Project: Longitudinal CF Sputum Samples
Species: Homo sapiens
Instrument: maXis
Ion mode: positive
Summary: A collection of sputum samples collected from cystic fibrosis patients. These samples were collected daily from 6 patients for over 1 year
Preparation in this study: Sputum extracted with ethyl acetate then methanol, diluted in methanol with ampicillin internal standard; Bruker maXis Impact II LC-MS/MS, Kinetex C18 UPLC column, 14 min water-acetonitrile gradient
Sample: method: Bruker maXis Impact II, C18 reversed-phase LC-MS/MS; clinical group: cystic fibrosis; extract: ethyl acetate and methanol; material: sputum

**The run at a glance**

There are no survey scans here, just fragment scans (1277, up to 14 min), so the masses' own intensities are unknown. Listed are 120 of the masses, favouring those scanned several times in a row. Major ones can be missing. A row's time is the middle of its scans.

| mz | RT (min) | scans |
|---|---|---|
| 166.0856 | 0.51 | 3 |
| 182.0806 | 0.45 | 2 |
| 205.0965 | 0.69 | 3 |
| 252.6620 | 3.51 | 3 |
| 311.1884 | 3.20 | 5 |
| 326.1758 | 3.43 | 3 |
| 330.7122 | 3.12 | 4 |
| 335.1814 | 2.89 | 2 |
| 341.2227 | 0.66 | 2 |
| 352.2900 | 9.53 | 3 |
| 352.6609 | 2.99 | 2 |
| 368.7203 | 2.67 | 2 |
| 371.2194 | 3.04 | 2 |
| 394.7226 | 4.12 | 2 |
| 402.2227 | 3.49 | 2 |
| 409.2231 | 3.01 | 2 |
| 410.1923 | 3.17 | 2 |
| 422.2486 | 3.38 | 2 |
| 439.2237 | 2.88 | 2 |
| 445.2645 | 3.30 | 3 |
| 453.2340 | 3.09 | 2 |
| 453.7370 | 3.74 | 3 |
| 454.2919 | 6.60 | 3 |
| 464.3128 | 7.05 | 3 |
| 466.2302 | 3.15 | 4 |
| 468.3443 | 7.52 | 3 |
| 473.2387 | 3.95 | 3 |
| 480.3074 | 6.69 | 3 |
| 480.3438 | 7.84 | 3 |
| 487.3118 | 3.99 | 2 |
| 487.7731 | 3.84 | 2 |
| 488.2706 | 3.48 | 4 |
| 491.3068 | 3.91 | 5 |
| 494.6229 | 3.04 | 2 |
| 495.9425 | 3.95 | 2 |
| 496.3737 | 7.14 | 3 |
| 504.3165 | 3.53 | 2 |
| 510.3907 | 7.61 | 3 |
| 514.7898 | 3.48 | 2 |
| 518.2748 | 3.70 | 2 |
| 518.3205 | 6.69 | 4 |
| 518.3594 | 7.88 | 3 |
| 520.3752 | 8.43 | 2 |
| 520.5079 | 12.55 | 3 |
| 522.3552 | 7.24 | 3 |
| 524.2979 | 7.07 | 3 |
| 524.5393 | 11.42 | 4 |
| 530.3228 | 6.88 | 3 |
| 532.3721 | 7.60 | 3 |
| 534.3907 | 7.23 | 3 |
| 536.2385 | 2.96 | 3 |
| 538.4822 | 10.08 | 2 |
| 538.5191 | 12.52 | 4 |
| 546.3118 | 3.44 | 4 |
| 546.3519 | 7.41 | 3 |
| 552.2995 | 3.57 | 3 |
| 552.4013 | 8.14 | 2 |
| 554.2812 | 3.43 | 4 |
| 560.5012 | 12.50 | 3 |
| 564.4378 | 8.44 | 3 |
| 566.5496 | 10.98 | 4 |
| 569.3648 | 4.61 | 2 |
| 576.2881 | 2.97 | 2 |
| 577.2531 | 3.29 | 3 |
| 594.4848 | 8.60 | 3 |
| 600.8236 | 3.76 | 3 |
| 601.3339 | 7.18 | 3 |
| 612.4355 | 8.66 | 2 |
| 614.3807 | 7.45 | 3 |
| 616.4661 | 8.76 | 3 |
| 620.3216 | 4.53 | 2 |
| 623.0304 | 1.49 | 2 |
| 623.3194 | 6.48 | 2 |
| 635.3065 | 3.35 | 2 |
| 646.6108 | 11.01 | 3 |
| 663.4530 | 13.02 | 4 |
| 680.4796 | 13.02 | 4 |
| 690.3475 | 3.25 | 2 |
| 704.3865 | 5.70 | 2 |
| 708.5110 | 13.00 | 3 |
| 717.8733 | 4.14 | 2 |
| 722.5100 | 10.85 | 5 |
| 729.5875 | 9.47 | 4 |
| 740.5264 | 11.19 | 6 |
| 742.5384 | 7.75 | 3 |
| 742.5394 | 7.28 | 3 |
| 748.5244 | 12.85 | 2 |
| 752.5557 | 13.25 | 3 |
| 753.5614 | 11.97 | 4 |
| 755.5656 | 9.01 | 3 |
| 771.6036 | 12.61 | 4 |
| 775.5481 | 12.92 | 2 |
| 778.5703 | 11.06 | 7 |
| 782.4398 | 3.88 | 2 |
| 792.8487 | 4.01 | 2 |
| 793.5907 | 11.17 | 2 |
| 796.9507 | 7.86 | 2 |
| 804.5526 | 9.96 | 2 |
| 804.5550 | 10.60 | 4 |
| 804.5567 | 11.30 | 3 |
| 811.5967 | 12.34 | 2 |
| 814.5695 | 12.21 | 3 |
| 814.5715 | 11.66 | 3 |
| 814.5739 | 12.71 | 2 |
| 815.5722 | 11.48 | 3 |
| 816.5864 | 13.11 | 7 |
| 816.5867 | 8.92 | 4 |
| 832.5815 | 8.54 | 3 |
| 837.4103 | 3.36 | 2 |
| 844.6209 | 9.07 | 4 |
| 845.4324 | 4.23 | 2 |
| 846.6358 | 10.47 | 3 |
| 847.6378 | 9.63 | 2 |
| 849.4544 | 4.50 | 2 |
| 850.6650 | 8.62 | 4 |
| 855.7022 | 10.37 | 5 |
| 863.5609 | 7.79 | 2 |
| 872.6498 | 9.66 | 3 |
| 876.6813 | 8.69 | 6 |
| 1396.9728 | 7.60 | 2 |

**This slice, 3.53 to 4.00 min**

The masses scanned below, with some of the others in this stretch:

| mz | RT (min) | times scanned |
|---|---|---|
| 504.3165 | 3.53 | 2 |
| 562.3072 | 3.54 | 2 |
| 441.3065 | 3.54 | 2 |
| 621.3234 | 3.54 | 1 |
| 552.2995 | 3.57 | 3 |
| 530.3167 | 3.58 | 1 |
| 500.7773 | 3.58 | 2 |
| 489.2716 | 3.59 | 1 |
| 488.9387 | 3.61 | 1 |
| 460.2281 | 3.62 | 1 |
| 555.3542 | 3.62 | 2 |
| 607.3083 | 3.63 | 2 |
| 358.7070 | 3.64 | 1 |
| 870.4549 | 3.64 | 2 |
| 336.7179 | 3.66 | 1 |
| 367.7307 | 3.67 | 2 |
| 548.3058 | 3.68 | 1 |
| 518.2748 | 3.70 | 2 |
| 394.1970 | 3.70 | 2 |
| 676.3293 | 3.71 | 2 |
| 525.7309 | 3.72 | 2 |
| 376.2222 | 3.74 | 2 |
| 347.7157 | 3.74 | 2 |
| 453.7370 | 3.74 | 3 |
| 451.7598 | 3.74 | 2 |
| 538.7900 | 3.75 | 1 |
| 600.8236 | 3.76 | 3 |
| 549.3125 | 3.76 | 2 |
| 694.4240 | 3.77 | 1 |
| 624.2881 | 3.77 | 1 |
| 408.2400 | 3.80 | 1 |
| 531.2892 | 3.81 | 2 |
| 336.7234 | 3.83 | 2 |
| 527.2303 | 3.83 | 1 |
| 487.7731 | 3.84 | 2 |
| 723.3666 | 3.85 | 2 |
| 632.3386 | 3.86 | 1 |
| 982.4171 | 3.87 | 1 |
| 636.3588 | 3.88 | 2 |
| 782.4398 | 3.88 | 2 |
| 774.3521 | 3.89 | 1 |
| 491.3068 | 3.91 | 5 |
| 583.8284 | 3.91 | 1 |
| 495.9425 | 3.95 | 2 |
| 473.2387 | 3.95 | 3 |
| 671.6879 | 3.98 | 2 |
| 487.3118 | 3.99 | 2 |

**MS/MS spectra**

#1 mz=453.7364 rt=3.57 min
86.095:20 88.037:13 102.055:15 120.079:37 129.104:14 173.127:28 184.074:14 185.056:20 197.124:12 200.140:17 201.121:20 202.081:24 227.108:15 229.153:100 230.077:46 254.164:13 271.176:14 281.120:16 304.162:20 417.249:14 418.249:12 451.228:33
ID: By mass alone: 102.055 C4H8NO2+, 86.095 C5H12N+.

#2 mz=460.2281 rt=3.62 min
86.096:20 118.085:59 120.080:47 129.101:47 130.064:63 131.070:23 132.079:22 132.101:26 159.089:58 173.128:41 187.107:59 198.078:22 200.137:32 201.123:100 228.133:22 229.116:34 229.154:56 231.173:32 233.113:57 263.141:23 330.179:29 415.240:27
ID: By mass alone: 173.128 C8H17N2O2+, 130.064 C9H8N+, 120.080 C8H10N+, 118.085 C5H12NO2+, 86.096 C5H12N+. Commonly read as 130.064 (indole methylene), 120.080 (phenylalanine immonium), 86.096 (leucine or isoleucine immonium), though other structures fit. Formula candidates: C20H34N3O9+, score 0.24.

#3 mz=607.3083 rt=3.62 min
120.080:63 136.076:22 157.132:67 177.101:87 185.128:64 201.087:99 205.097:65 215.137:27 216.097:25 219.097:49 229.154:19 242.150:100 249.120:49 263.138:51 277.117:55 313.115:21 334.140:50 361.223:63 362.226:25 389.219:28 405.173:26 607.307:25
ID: Ion C28H43N6O9+, likely [M+H]+ of C28H42N6O9; structure open. (p = 0.78).
Peaks: 607.307: precursor; 405.173: C19H25N4O6+; 277.117: C14H17N2O4+; 263.138: C14H19N2O3+; 229.154: C11H21N2O3+; 216.097: C8H14N3O4+; 185.128: C9H17N2O2+; 177.101: C10H13N2O+; 136.076: C8H10NO+; 120.080: C8H10N+
Structure candidates for C28H42N6O9 [M+H]+, most likely first: CC(C)CC(NC(=O)C(C)N)C(=O)NCC(=O)NC(Cc1ccccc1)C(=O)NC(CCC(=O)O)C(=O)NC(C)C(=O)O (in silico): 11%; none of these: 89%

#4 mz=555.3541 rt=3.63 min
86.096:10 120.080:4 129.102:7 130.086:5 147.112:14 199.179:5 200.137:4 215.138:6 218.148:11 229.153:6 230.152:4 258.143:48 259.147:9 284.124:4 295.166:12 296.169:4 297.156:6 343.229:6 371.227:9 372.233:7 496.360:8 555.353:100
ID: By mass alone: 147.112 C6H15N2O2+, 130.086 C6H12NO2+, 129.102 C6H13N2O+, 120.080 C8H10N+, 86.096 C5H12N+. Commonly read as 86.096 (leucine or isoleucine immonium), though other structures fit.

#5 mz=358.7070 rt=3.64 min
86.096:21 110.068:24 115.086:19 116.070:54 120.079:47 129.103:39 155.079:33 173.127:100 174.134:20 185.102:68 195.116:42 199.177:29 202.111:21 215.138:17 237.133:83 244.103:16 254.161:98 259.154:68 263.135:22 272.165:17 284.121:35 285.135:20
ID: By mass alone: 116.070 C5H10NO2+, 115.086 C5H11N2O+, 86.096 C5H12N+. Commonly read as 86.096 (leucine or isoleucine immonium), though other structures fit.

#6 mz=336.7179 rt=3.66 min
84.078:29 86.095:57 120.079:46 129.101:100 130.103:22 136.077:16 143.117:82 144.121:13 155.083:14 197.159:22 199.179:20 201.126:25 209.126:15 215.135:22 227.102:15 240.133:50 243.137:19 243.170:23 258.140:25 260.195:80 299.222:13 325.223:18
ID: By mass alone: 86.095 C5H12N+. Commonly read as 86.095 (leucine or isoleucine immonium), though other structures fit.

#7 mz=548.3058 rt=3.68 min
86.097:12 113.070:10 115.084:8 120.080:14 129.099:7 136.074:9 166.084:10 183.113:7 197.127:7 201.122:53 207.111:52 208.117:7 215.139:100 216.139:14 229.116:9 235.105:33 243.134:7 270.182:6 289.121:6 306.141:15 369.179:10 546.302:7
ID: By mass alone: 120.080 C8H10N+, 113.070 C5H9N2O+.

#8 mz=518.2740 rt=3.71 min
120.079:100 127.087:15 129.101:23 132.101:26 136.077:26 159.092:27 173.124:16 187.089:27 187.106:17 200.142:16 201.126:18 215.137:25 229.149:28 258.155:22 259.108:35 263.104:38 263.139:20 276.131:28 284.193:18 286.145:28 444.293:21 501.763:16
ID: By mass alone: 132.101 C6H14NO2+.

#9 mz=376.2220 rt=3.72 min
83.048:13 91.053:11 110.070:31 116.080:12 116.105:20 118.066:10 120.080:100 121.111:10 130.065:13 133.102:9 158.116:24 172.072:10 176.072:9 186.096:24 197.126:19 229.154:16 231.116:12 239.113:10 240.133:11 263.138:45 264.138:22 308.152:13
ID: Ion formula probably C20H30N3O4+. (p = 0.57).
Peaks: 264.138: C18H18NO+; 263.138: C14H19N2O3+; 240.133: C11H18N3O3+; 231.116: C18H15+; 229.154: C11H21N2O3+; 158.116: C8H16NO2+; 133.102: C10H13+; 130.065: C9H8N+; 120.080: C8H10N+; 110.070: C5H8N3+; 91.053: C7H7+

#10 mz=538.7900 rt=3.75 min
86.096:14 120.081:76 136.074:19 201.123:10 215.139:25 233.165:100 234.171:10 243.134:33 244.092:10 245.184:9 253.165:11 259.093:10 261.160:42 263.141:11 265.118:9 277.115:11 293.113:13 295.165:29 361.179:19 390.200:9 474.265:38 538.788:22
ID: By mass alone: 120.081 C8H10N+, 86.096 C5H12N+. Commonly read as 120.081 (phenylalanine immonium), though other structures fit.

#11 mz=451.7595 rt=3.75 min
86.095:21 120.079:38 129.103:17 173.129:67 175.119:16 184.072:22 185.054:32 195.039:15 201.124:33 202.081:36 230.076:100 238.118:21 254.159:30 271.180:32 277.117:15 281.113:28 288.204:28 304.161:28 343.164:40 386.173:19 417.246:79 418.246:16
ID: Not annotated.

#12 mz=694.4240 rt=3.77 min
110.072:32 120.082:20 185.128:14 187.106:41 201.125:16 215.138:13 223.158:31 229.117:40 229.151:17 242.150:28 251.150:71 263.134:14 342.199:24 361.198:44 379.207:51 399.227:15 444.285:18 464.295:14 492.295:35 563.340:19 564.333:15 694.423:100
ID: Ion C32H56N9O8+, likely [M+H]+ of C32H55N9O8; structure open. (p = 0.87).
Peaks: 694.423: precursor; 564.333: C26H44N8O6+•; 444.285: C25H38N3O4+; 263.134: C9H19N4O5+; 251.150: C12H19N4O2+; 242.150: C11H20N3O3+; 229.117: C10H17N2O4+; 215.138: C10H19N2O3+; 201.125: C12H15N3+•; 187.106: C8H15N2O3+; 185.128: C9H17N2O2+

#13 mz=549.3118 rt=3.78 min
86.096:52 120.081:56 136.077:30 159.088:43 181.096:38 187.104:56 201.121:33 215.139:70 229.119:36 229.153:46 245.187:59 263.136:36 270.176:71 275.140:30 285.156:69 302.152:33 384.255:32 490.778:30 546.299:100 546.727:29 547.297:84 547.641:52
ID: By mass alone: 120.081 C8H10N+, 86.096 C5H12N+. Commonly read as 120.081 (phenylalanine immonium), 86.096 (leucine or isoleucine immonium), though other structures fit.

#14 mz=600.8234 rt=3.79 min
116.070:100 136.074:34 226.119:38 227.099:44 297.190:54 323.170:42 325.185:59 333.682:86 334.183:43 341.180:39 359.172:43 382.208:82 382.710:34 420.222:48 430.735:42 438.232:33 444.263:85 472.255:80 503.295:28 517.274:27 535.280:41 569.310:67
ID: By mass alone: 116.070 C5H10NO2+.

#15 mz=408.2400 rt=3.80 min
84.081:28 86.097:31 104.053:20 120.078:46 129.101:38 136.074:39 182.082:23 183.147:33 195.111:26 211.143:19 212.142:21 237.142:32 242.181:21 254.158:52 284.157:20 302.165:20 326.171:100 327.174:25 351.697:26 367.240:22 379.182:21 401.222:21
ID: By mass alone: 84.081 C5H10N+. Commonly read as 84.081 (lysine or pipecolate immonium), though other structures fit.

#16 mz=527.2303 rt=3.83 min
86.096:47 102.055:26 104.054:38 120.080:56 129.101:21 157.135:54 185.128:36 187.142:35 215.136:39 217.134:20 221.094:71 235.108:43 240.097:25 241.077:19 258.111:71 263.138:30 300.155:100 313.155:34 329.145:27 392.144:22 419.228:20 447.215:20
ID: By mass alone: 120.080 C8H10N+, 102.055 C4H8NO2+, 86.096 C5H12N+. Commonly read as 120.080 (phenylalanine immonium), 86.096 (leucine or isoleucine immonium), though other structures fit.

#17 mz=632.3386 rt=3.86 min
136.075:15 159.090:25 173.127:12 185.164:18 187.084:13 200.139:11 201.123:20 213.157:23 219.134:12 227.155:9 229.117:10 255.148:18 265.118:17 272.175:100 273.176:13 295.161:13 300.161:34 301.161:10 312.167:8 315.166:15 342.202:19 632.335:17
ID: Ion C30H46N7O8+, likely [M+H]+ of C30H45N7O8; structure open. (p = 0.70).
Peaks: 632.335: precursor; 315.166: C13H23N4O5+; 300.161: C7H22N7O6+; 272.175: C16H22N3O+; 255.148: C16H19N2O+; 229.117: C10H17N2O4+; 201.123: C9H17N2O3+; 200.139: C9H18N3O2+; 187.084: C9H9N5+•; 185.164: C10H21N2O+; 159.090: C10H11N2+; 136.075: C8H10NO+

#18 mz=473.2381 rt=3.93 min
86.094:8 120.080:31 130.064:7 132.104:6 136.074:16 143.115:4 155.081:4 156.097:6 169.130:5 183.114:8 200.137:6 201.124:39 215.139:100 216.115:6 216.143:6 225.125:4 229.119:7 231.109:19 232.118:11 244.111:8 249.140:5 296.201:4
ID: Ion C24H33N4O6+, likely [M+H]+ of C24H32N4O6; structure open. (p = 0.87).
Peaks: 296.201: C20H26NO+; 244.111: C18H14N+; 232.118: C10H18NO5+; 225.125: C16H17O+; 215.139: C10H19N2O3+; 155.081: C7H11N2O2+; 136.074: C6H8N4+•; 130.064: C9H8N+; 120.080: C8H10N+
Structure candidates, most likely first: CC(C)C(NC(=O)C1CCCN1C(=O)C(Cc1ccccc1)NC(=O)C1CCC(=O)N1)C(=O)O as [M+H]+ (in silico): 17%; CC(C)C(NC(=O)C1CCCN1C(=O)C(Cc1ccccc1)NC(=O)C(N)CCC(=O)O)C(=O)O as [M+H-H2O]+ (in silico): 3%; none of these: 80%

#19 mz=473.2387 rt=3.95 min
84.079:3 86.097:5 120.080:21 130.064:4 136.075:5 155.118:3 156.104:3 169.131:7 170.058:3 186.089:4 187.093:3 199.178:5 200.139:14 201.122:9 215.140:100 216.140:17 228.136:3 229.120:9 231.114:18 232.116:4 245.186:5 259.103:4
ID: The ion is C24H33N4O6+.

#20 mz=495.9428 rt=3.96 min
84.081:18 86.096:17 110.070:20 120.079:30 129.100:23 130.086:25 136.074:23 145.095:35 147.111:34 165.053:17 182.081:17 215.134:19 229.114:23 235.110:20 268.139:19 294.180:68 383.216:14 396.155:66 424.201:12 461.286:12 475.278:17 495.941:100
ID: By mass alone: 130.086 C6H12NO2+, 110.070 C5H8N3+, 86.096 C5H12N+. Commonly read as 110.070 (histidine immonium), 86.096 (leucine or isoleucine immonium), though other structures fit.

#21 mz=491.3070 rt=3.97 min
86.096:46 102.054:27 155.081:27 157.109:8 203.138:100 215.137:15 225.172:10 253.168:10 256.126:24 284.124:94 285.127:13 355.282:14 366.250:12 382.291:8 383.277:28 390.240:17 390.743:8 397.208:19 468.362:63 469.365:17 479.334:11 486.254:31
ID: By mass alone: 155.081 C7H11N2O2+, 102.054 C4H8NO2+, 86.096 C5H12N+. Commonly read as 86.096 (leucine or isoleucine immonium), though other structures fit.

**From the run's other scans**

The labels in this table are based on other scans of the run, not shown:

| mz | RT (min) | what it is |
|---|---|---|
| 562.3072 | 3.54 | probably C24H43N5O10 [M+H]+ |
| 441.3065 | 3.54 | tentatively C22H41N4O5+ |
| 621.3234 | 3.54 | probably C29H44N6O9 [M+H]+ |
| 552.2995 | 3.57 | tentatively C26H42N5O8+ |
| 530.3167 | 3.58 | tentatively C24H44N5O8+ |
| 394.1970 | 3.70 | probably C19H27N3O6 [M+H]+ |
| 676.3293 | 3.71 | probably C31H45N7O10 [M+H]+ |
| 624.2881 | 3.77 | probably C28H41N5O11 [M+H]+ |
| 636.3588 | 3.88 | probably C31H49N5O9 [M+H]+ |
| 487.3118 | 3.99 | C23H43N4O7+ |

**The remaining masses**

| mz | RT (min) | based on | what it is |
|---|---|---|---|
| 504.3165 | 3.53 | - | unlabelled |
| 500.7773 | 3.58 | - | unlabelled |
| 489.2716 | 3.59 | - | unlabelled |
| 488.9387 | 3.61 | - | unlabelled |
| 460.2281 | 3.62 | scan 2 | unlabelled |
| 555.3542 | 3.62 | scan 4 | unlabelled |
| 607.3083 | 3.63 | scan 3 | probably C28H42N6O9 [M+H]+ |
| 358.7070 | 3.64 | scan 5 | unlabelled |
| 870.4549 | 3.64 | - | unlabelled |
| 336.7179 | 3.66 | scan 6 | unlabelled |
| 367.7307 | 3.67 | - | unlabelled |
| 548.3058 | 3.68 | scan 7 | unlabelled |
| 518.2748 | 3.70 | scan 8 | unlabelled |
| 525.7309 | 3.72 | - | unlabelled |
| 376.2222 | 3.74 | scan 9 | tentatively C20H30N3O4+ |
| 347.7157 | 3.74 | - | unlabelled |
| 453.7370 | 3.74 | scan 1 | unlabelled |
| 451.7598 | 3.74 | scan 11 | unlabelled |
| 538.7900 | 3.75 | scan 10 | unlabelled |
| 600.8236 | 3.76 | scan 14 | unlabelled |
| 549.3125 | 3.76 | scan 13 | unlabelled |
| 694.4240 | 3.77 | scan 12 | probably C32H55N9O8 [M+H]+ |
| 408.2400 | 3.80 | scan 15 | unlabelled |
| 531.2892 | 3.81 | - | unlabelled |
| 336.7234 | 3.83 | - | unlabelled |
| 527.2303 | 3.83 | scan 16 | unlabelled |
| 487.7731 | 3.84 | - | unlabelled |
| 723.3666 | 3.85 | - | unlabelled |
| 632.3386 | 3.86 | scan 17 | probably C30H45N7O8 [M+H]+ |
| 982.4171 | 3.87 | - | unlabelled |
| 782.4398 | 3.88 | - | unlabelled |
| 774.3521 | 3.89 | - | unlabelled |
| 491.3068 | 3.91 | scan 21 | unlabelled |
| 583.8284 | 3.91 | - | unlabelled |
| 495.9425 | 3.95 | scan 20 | unlabelled |
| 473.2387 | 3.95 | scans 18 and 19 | probably C24H32N4O6 [M+H]+ |
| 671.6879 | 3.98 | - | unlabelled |